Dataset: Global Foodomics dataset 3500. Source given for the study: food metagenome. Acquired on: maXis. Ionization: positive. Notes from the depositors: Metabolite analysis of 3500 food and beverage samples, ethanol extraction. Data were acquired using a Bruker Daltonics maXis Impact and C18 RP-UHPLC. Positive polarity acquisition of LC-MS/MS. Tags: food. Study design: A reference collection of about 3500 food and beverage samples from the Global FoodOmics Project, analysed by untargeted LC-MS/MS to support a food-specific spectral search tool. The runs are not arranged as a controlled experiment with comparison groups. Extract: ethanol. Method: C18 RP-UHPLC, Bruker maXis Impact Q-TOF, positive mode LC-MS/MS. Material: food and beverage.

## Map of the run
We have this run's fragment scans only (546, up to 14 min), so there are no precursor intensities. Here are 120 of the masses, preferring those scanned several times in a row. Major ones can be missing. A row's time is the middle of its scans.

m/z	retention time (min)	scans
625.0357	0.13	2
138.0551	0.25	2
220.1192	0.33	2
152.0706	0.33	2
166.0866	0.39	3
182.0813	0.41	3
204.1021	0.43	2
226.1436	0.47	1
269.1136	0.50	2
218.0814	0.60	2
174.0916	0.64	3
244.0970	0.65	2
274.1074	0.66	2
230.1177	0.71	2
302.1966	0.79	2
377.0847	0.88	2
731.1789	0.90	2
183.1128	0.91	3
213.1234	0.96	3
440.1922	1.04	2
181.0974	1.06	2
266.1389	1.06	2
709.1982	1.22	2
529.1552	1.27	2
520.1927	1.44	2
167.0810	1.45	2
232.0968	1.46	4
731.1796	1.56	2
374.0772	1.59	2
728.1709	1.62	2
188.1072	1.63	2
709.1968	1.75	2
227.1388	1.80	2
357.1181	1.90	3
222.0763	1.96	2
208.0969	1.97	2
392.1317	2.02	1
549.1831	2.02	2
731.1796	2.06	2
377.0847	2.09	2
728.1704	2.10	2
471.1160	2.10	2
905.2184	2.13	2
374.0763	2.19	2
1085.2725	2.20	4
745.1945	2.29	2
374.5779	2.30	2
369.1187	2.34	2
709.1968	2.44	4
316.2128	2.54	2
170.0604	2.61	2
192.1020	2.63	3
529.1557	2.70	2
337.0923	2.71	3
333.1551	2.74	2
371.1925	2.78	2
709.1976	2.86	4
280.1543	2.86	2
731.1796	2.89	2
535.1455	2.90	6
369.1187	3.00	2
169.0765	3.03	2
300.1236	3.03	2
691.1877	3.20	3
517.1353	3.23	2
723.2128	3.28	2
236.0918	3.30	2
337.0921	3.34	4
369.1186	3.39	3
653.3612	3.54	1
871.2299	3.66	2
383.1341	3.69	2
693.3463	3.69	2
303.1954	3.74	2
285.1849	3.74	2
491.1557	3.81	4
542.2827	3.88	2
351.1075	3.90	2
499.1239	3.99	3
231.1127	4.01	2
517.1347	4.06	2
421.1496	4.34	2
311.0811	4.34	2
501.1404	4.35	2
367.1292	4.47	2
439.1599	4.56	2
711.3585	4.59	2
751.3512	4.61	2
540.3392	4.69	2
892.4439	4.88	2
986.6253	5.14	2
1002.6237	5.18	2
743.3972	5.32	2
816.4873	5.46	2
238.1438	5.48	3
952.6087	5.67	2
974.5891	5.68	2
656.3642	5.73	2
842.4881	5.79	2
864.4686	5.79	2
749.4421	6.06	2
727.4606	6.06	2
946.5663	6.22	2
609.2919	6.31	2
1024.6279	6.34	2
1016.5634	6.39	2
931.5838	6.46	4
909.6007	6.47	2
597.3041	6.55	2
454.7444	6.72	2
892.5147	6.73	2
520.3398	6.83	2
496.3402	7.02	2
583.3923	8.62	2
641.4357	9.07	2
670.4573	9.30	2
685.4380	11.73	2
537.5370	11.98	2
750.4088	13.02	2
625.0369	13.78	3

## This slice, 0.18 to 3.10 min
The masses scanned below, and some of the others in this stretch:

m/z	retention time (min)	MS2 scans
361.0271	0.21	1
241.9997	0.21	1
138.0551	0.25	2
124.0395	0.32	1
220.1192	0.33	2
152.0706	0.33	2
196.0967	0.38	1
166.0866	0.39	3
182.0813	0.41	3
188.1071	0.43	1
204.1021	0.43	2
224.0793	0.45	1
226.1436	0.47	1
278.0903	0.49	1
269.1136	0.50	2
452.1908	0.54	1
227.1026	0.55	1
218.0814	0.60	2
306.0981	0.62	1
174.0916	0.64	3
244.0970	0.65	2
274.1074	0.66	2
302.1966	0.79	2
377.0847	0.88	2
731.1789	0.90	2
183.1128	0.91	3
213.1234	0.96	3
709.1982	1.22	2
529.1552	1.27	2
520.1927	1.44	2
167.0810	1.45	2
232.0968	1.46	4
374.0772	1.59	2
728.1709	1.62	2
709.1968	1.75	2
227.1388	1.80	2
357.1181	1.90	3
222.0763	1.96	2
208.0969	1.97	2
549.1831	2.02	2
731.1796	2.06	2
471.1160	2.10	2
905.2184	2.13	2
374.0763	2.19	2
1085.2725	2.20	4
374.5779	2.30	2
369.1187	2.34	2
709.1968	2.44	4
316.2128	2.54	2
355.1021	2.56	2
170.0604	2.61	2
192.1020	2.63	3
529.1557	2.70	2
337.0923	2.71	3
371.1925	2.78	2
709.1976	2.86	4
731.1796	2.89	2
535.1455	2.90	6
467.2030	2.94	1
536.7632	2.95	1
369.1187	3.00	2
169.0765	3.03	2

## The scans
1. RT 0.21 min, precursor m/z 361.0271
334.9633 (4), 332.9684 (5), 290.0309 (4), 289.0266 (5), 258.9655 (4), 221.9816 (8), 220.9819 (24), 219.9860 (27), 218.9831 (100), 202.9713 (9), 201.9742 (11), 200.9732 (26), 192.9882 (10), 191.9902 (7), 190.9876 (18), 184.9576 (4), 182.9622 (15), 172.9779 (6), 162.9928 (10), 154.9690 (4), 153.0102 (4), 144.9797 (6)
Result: Reads as inorganic or metal-containing ion.

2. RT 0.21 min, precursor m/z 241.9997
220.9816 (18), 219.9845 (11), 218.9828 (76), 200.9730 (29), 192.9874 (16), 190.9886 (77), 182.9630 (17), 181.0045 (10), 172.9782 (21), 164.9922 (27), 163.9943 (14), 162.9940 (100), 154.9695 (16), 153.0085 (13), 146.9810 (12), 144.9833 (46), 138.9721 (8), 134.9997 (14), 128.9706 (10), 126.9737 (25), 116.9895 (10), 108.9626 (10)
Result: Reads as inorganic or metal-containing ion.

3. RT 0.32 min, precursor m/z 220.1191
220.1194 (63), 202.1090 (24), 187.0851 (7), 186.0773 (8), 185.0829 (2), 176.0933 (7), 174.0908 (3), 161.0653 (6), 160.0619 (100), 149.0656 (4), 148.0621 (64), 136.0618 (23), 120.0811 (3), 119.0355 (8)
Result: Likely Zeatin, CC(=CCNc1nc[nH]c2ncnc1-2)CO (C10H13N5O, [M+H]+). Class: Imidazopyrimidines.
Annotated peaks: m/z 119.0355 C5H3N4+; m/z 136.0618 C5H6N5+ protonated adenine; m/z 148.0621 C6H6N5+ loss of C4H8O; m/z 160.0619 C7H6N5+ loss of C3H8O; m/z 176.0933 C8H10N5+ loss of C2H4O; m/z 186.0773 C9H8N5+; m/z 202.1090 C10H12N5+ loss of H2O; m/z 220.1194 C10H14N5O+ precursor
Ranked candidates for C10H13N5O [M+H]+: Zeatin, CC(=CCNc1nc[nH]c2ncnc1-2)CO 71%; CC1(C)OC1CNc1ncnc2nc[nH]c12 (in silico) 3%; something else 26%

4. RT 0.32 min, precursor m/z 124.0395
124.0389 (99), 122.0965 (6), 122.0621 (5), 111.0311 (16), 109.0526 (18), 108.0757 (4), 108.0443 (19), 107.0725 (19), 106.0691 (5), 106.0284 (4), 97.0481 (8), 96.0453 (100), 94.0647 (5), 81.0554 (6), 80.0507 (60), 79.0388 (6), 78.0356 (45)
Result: Likely nicotinic acid, O=C(O)c1cccnc1 (C6H5NO2, [M+H]+).

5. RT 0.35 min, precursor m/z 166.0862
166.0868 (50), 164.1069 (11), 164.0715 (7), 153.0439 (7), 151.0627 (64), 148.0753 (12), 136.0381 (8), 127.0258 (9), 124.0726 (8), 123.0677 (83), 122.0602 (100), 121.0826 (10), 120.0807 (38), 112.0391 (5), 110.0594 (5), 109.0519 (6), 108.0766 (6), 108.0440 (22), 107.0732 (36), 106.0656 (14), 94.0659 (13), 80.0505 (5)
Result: Ion C9H12NO2+, likely [M+H]+ of C9H11NO2; structure open.
Annotated peaks: m/z 80.0505 C5H6N+ loss of C4H6O2; m/z 94.0659 C6H8N+ loss of C3H4O2; m/z 106.0656 C7H8N+ loss of C2H4O2; m/z 107.0732 C7H9N+•; m/z 108.0440 C6H6NO+ loss of C3H6O; m/z 110.0594 C6H8NO+ loss of C3H4O; m/z 112.0391 C5H6NO2+ loss of C4H6; m/z 120.0807 C8H10N+ loss of CH2O2; m/z 122.0602 C7H8NO+ loss of C2H4O; m/z 123.0677 C7H9NO+•; m/z 148.0753 C9H10NO+ loss of H2O; m/z 151.0627 C8H9NO2+•; m/z 166.0868 C9H12NO2+ precursor

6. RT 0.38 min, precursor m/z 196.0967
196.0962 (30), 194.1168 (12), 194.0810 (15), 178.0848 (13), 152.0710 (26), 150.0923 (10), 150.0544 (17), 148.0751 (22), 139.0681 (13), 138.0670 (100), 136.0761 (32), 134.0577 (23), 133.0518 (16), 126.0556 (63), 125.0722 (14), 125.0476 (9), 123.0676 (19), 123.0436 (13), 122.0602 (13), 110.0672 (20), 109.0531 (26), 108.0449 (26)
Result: Ion formula probably C10H14NO3+.
Annotated peaks: m/z 108.0449 C6H6NO+ loss of C4H8O2; m/z 109.0531 C6H7NO+•; m/z 122.0602 C7H8NO+ loss of C3H6O2; m/z 123.0436 C7H7O2+ loss of C3H7NO; m/z 123.0676 C7H9NO+•; m/z 126.0556 C6H8NO2+ loss of C4H6O; m/z 133.0518 C8H7NO+•; m/z 136.0761 C8H10NO+ loss of C2H4O2; m/z 138.0670 C8H10O2+•; m/z 148.0751 C9H10NO+ loss of CH4O2; m/z 150.0544 C8H8NO2+ loss of C2H6O; m/z 150.0923 C9H12NO+ loss of CH2O2; m/z 152.0710 C8H10NO2+ loss of C2H4O; m/z 196.0962 C10H14NO3+ precursor

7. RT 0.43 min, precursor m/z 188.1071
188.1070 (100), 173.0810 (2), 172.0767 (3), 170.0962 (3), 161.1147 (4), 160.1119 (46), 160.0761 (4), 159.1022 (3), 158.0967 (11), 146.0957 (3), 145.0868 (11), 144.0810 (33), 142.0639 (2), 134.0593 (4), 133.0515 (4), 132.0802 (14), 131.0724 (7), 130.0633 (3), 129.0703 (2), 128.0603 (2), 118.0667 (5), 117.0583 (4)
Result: Ion formula probably C12H14NO+. The call may need more than this one scan.
Annotated peaks: m/z 129.0703 C10H9+ loss of C2H5NO; m/z 131.0724 C9H9N+•; m/z 132.0802 C9H10N+ loss of C3H4O; m/z 134.0593 C8H8NO+ loss of C4H6; m/z 144.0810 C10H10N+ loss of C2H4O; m/z 146.0957 C10H12N+ loss of C2H2O; m/z 158.0967 C11H12N+ loss of CH2O; m/z 160.0761 C10H10NO+ loss of C2H4; m/z 160.1119 C11H14N+ loss of CO; m/z 170.0962 C12H12N+ loss of H2O; m/z 172.0767 C11H10NO+ loss of CH4; m/z 188.1070 C12H14NO+ precursor

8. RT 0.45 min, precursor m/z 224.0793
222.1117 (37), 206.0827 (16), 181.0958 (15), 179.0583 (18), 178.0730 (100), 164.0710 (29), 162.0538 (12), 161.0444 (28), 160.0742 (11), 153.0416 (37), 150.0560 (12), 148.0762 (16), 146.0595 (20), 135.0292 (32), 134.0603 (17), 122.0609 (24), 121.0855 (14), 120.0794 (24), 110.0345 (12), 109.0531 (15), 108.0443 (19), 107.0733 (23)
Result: Ion C8H10N5O3+, likely [M+H]+ of C8H9N5O3; structure open.

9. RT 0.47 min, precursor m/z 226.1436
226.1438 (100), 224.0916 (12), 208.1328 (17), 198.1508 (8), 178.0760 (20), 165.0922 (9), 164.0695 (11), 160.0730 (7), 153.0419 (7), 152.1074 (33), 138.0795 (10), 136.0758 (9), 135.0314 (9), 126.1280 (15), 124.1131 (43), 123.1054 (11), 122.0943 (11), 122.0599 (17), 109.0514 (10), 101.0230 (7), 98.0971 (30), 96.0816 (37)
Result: Composition C12H20NO3+; not identified further. This scan alone may not settle the call.
Annotated peaks: m/z 96.0816 C6H10N+; m/z 98.0971 C6H12N+; m/z 101.0230 C4H5O3+; m/z 109.0514 C6H7NO+•; m/z 122.0599 C7H8NO+; m/z 124.1131 C8H14N+; m/z 126.1280 C8H16N+; m/z 136.0758 C8H10NO+ loss of C4H10O2; m/z 152.1074 C9H14NO+ loss of C3H6O2; m/z 165.0922 C10H13O2+ loss of C2H7NO; m/z 208.1328 C12H18NO2+ loss of H2O; m/z 226.1438 C12H20NO3+ precursor

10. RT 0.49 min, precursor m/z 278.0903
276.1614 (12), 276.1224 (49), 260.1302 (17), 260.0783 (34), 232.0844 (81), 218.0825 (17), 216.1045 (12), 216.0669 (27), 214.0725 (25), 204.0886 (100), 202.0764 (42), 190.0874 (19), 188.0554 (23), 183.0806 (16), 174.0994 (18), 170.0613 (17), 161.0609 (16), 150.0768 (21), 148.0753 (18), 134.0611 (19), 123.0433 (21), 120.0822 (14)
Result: Neutral losses: CH2O2 to 232.0844. Small ions: 150.0768 C5H12NO4+. Formula: undetermined. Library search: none.

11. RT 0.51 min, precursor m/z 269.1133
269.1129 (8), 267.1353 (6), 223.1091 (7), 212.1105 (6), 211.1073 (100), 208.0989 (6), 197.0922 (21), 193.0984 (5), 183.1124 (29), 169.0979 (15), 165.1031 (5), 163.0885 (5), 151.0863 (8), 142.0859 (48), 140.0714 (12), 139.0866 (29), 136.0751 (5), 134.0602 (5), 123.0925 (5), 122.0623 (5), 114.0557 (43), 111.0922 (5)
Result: Ion formula probably C12H17N2O5+.
Annotated peaks: m/z 111.0922 C6H11N2+; m/z 114.0557 C5H8NO2+; m/z 123.0925 C7H11N2+; m/z 134.0602 C8H8NO+; m/z 136.0751 C8H10NO+; m/z 139.0866 C7H11N2O+; m/z 140.0714 C7H10NO2+; m/z 142.0859 C7H12NO2+; m/z 151.0863 C8H11N2O+; m/z 165.1031 C9H13N2O+; m/z 169.0979 C8H13N2O2+; m/z 183.1124 C9H15N2O2+ loss of C3H2O3; m/z 193.0984 C10H13N2O2+ loss of C2H4O3; m/z 197.0922 C9H13N2O3+ loss of C3H4O2; m/z 211.1073 C10H15N2O3+ loss of C2H2O2; m/z 223.1091 C11H15N2O3+ loss of CH2O2; m/z 269.1129 C12H17N2O5+ precursor

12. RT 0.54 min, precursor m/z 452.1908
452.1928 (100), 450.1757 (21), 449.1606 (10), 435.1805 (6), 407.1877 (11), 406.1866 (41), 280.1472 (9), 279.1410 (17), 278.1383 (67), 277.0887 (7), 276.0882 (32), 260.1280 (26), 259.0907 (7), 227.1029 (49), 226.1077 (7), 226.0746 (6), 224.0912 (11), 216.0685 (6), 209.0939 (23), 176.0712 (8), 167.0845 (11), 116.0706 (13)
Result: Neutral losses: CH2O2 to 406.1866. Small ions: 116.0706 C5H10NO2+. Formula: undetermined. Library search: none.

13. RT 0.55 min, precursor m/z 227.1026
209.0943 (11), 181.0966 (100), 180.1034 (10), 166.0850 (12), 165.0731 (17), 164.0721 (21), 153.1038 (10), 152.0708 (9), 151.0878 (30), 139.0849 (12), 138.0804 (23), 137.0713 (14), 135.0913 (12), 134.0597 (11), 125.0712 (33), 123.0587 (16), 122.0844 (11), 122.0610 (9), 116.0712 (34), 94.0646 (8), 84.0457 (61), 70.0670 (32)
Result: Ion C10H15N2O4+, likely [M+H]+ of C10H14N2O4; structure open. This scan alone may not settle the call.
Annotated peaks: m/z 94.0646 C6H8N+; m/z 116.0712 C5H10NO2+; m/z 122.0610 C7H8NO+; m/z 122.0844 C7H10N2+•; m/z 125.0712 C6H9N2O+; m/z 134.0597 C8H8NO+ loss of C2H7NO3; m/z 135.0913 C8H11N2+ loss of C2H4O4; m/z 137.0713 C7H9N2O+ loss of C3H6O3; m/z 151.0878 C8H11N2O+ loss of C2H4O3; m/z 152.0708 C8H10NO2+ loss of C2H5NO2; m/z 181.0966 C9H13N2O2+ loss of CH2O2
Ranked candidates for C10H14N2O4 [M+H]+: Cyclo(Pro-Glu), O=C(O)CCC1NC(=O)C2CCCN2C1=O 13%; something else 87%

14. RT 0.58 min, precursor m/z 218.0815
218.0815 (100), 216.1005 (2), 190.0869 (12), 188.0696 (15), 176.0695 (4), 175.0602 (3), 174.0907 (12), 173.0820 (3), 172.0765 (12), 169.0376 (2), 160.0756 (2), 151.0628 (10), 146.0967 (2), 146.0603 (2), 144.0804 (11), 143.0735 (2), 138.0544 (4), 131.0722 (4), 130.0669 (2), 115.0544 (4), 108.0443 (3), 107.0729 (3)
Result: Ion C12H12NO3+, likely [M+H]+ of C12H11NO3; structure open.
Annotated peaks: m/z 107.0729 C7H9N+•; m/z 108.0443 C6H6NO+; m/z 115.0544 C9H7+; m/z 131.0722 C9H9N+•; m/z 138.0544 C7H8NO2+ loss of C5H4O; m/z 143.0735 C10H9N+•; m/z 144.0804 C10H10N+ loss of C2H2O3; m/z 146.0603 C9H8NO+ loss of C3H4O2; m/z 146.0967 C10H12N+ loss of C2O3; m/z 151.0628 C8H9NO2+•; m/z 160.0756 C10H10NO+ loss of C2H2O2; m/z 172.0765 C11H10NO+ loss of CH2O2; m/z 174.0907 C11H12NO+ loss of CO2; m/z 190.0869 C11H12NO2+ loss of CO; m/z 218.0815 C12H12NO3+ precursor

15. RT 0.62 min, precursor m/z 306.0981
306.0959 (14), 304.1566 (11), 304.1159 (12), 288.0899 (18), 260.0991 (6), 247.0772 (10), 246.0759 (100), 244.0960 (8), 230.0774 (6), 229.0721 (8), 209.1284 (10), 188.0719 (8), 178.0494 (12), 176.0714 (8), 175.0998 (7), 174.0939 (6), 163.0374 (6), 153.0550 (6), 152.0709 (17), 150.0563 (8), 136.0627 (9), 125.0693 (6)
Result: Ion formula probably C15H16NO6+. This scan alone may not settle the call.
Annotated peaks: m/z 152.0709 C8H10NO2+; m/z 153.0550 C8H9O3+; m/z 176.0714 C10H10NO2+; m/z 178.0494 C9H8NO3+; m/z 188.0719 C11H10NO2+; m/z 229.0721 C10H13O6+ loss of C5H3N; m/z 246.0759 C13H12NO4+ loss of C2H4O2; m/z 306.0959 C15H16NO6+ precursor

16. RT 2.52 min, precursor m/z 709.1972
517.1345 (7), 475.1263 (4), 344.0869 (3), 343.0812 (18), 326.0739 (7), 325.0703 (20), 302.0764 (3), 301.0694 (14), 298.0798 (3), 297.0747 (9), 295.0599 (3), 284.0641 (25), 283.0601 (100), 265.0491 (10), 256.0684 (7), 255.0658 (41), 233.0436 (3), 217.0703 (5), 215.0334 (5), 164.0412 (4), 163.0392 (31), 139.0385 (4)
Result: Composition C32H37O18+; not identified further.
Annotated peaks: m/z 215.0334 C12H7O4+; m/z 217.0703 C9H13O6+; m/z 255.0658 C15H11O4+; m/z 265.0491 C16H9O4+; m/z 283.0601 C16H11O5+; m/z 325.0703 C18H13O6+; m/z 343.0812 C18H15O7+; m/z 517.1345 C25H25O12+

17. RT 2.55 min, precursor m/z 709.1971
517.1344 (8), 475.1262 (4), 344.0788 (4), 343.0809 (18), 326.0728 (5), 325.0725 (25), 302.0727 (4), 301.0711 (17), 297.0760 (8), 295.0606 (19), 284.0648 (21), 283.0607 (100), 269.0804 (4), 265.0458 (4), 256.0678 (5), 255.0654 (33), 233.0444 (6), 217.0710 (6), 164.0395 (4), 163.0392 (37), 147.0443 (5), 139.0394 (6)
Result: Composition C32H37O18+; not identified further.
Annotated peaks: m/z 139.0394 C7H7O3+; m/z 147.0443 C9H7O2+; m/z 217.0710 C9H13O6+; m/z 233.0444 C12H9O5+; m/z 255.0654 C15H11O4+; m/z 283.0607 C16H11O5+; m/z 295.0606 C17H11O5+; m/z 297.0760 C17H13O5+; m/z 301.0711 C16H13O6+; m/z 343.0809 C18H15O7+; m/z 517.1344 C25H25O12+

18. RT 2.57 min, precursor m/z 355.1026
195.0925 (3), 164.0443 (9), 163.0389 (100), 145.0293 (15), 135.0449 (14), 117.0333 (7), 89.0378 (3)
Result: Level 2: Chlorogenic Acid | C16H18O9 | [M+H]+ | O=C(C=Cc1ccc(O)c(O)c1)OC1CC(O)(C(=O)O)CC(O)C1O The spectrum does not separate it from Cryptochlorogenic acid (O=C(C=Cc1ccc(O)c(O)c1)OC1C(O)CC(O)(C(=O)O)CC1O). (Organic oxygen compounds > Organooxygen compounds).
Annotated peaks: m/z 89.0378 C7H5+; m/z 117.0333 C8H5O+; m/z 135.0449 C8H7O2+; m/z 145.0293 C9H5O2+

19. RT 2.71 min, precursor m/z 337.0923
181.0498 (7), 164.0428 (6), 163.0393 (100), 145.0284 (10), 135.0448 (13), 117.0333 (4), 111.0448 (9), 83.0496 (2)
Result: Ion C16H17O8+, likely [M+H]+ of C16H16O8; structure open. Class: Cinnamic acids and derivatives.
Annotated peaks: m/z 111.0448 C6H7O2+; m/z 117.0333 C8H5O+; m/z 135.0448 C8H7O2+; m/z 145.0284 C9H5O2+; m/z 181.0498 C9H9O4+
Ranked candidates for C16H16O8 [M+H]+: Dactylifric acid, O=C(C=Cc1ccc(O)c(O)c1)OC1C=C(C(=O)O)CC(O)C1O 14%; 3-Caffeoylquinic acid lactone, O=C(C=Cc1ccc(O)c(O)c1)OC1CC2(O)CC(OC2=O)C1O 9%; 4-o-caffeoylshikimic acid, O=C(C=Cc1ccc(O)c(O)c1)OC1C(O)C=C(C(=O)O)CC1O 7%; O=C(C=Cc1ccc(O)c(O)c1)OC12CC(O)C(O)C(C1)OC2=O 5%; something else 65%

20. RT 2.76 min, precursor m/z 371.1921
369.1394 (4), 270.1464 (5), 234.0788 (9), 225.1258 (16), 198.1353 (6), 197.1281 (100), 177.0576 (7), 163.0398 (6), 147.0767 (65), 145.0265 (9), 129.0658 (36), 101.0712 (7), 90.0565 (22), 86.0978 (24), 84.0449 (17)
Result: Ion C16H27N4O6+, likely [M+H]+ of C16H26N4O6; structure open. Class: Polypeptides.
Annotated peaks: m/z 84.0449 C4H6NO+; m/z 101.0712 C4H9N2O+; m/z 129.0658 C5H9N2O2+; m/z 147.0767 C5H11N2O3+; m/z 197.1281 C10H17N2O2+; m/z 225.1258 C14H15N3+•
Ranked candidates for C16H26N4O6 [M+H]+: CCC(C)C(NC(=O)C1CCC(=O)N1)C(=O)NCC(=O)NC(C)C(=O)O (in silico) 13%; CC(C)CC(NC(=O)C1CCC(=O)N1)C(=O)NCC(=O)NC(C)C(=O)O (in silico) 3%; something else 84%

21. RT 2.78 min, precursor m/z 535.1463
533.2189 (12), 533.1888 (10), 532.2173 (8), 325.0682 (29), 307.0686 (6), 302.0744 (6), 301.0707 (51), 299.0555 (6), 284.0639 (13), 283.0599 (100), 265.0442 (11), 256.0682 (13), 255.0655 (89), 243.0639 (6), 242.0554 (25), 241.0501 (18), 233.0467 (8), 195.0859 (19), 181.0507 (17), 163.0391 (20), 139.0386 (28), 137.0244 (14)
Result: Composition C25H27O13+; not identified further.
Annotated peaks: m/z 137.0244 C7H5O3+; m/z 139.0386 C7H7O3+; m/z 181.0507 C9H9O4+; m/z 195.0859 C7H15O6+; m/z 241.0501 C14H9O4+; m/z 255.0655 C15H11O4+; m/z 283.0599 C16H11O5+; m/z 299.0555 C16H11O6+; m/z 301.0707 C16H13O6+

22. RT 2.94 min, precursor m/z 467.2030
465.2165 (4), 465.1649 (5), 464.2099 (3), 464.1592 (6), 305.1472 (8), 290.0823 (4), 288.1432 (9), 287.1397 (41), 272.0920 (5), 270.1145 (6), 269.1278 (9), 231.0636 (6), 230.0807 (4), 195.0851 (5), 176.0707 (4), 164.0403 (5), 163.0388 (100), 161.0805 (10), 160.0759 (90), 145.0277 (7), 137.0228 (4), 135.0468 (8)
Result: Ion C22H31N2O9+, likely [M+H]+ of C22H30N2O9; structure open.
Annotated peaks: m/z 145.0277 C9H5O2+; m/z 160.0759 C10H10NO+; m/z 176.0707 C10H10NO2+; m/z 272.0920 C15H14NO4+; m/z 287.1397 C16H19N2O3+
Ranked candidates for C22H30N2O9 [M+H]+: O=C(CCCCC(=O)OC1OC(CO)C(O)C(O)C1O)NCCc1c[nH]c2ccc(O)cc12 (in silico) 14%; O=C(O)CCCCC(=O)NCCc1c[nH]c2ccc(OC3OC(CO)C(O)C(O)C3O)cc12 (in silico) 4%; something else 82%

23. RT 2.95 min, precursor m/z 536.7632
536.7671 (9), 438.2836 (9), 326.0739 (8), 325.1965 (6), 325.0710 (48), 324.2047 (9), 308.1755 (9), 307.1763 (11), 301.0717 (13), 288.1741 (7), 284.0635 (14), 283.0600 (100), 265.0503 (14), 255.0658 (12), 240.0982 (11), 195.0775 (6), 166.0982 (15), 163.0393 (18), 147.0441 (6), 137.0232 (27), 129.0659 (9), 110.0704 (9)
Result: Small ions: 166.0982 C8H12N3O+, 137.0232 C7H5O3+, 129.0659 C5H9N2O2+. Formula: undetermined. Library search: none.

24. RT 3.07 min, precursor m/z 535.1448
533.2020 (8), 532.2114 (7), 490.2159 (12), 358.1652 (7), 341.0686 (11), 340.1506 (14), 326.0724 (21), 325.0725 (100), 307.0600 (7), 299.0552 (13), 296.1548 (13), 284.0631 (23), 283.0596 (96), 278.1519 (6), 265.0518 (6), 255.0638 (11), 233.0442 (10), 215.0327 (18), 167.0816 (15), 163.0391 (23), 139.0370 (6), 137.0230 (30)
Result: Ion formula probably C25H27O13+.

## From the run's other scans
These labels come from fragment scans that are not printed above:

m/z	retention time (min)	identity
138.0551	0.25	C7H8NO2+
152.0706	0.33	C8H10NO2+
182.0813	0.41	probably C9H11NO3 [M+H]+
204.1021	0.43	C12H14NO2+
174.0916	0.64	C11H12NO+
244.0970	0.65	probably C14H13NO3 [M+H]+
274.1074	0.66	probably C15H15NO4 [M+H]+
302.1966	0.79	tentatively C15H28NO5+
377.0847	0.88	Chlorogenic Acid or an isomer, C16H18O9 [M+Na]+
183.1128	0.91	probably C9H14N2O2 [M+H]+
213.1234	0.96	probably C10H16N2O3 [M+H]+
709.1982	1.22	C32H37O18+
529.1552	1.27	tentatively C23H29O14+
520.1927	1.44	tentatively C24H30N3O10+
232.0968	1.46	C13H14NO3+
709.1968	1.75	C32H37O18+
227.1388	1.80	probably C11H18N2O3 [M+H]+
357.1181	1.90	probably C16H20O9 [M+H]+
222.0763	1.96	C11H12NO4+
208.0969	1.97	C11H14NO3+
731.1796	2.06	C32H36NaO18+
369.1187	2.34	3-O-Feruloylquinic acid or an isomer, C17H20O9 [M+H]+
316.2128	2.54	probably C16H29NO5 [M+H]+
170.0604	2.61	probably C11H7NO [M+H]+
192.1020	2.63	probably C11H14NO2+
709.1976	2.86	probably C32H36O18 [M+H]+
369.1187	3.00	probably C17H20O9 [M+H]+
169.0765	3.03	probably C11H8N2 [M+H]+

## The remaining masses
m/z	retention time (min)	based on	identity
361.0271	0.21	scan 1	probably an inorganic or metal-containing ion
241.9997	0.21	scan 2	probably an inorganic or metal-containing ion
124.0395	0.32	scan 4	likely nicotinic acid, C6H5NO2 [M+H]+
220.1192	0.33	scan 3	likely Zeatin, C10H13N5O [M+H]+
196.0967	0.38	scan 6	tentatively C10H14NO3+
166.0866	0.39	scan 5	probably C9H11NO2 [M+H]+
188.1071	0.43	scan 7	tentatively C12H14NO+
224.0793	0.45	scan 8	probably C8H9N5O3 [M+H]+
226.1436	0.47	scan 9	probably C12H20NO3+
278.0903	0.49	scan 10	not assigned
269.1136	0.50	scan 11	tentatively C12H17N2O5+
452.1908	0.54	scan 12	not assigned
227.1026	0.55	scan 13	probably C10H14N2O4 [M+H]+
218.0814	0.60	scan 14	probably C12H11NO3 [M+H]+
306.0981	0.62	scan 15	tentatively C15H16NO6+
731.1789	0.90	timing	probably [2M+Na]+ of the molecule that gives 377.0847 (Chlorogenic Acid or an isomer)
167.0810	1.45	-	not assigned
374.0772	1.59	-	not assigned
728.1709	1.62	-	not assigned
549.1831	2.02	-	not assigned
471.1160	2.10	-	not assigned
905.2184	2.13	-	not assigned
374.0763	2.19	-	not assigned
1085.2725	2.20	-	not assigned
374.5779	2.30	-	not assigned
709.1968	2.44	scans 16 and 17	C32H37O18+
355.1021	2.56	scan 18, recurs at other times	putatively Chlorogenic Acid or an isomer, C16H18O9 [M+H]+ (perhaps background, or a peak's tail)
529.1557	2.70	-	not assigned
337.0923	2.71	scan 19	probably C16H16O8 [M+H]+
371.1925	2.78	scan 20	probably C16H26N4O6 [M+H]+
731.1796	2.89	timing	probably [M+Na]+ of the molecule that gives 709.1976 (C32H36O18)
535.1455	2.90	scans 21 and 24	C25H27O13+
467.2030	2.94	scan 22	probably C22H30N2O9 [M+H]+
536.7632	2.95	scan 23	not assigned

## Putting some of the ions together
- At 0.88 min, 2 masses probably come from one molecule, Chlorogenic Acid or an isomer (C16H18O9): 377.0847 [M+Na]+ and 731.1789 [2M+Na]+.
- At 2.86 min, 2 masses probably come from one molecule, C32H36O18: 709.1976 [M+H]+ and 731.1796 [M+Na]+.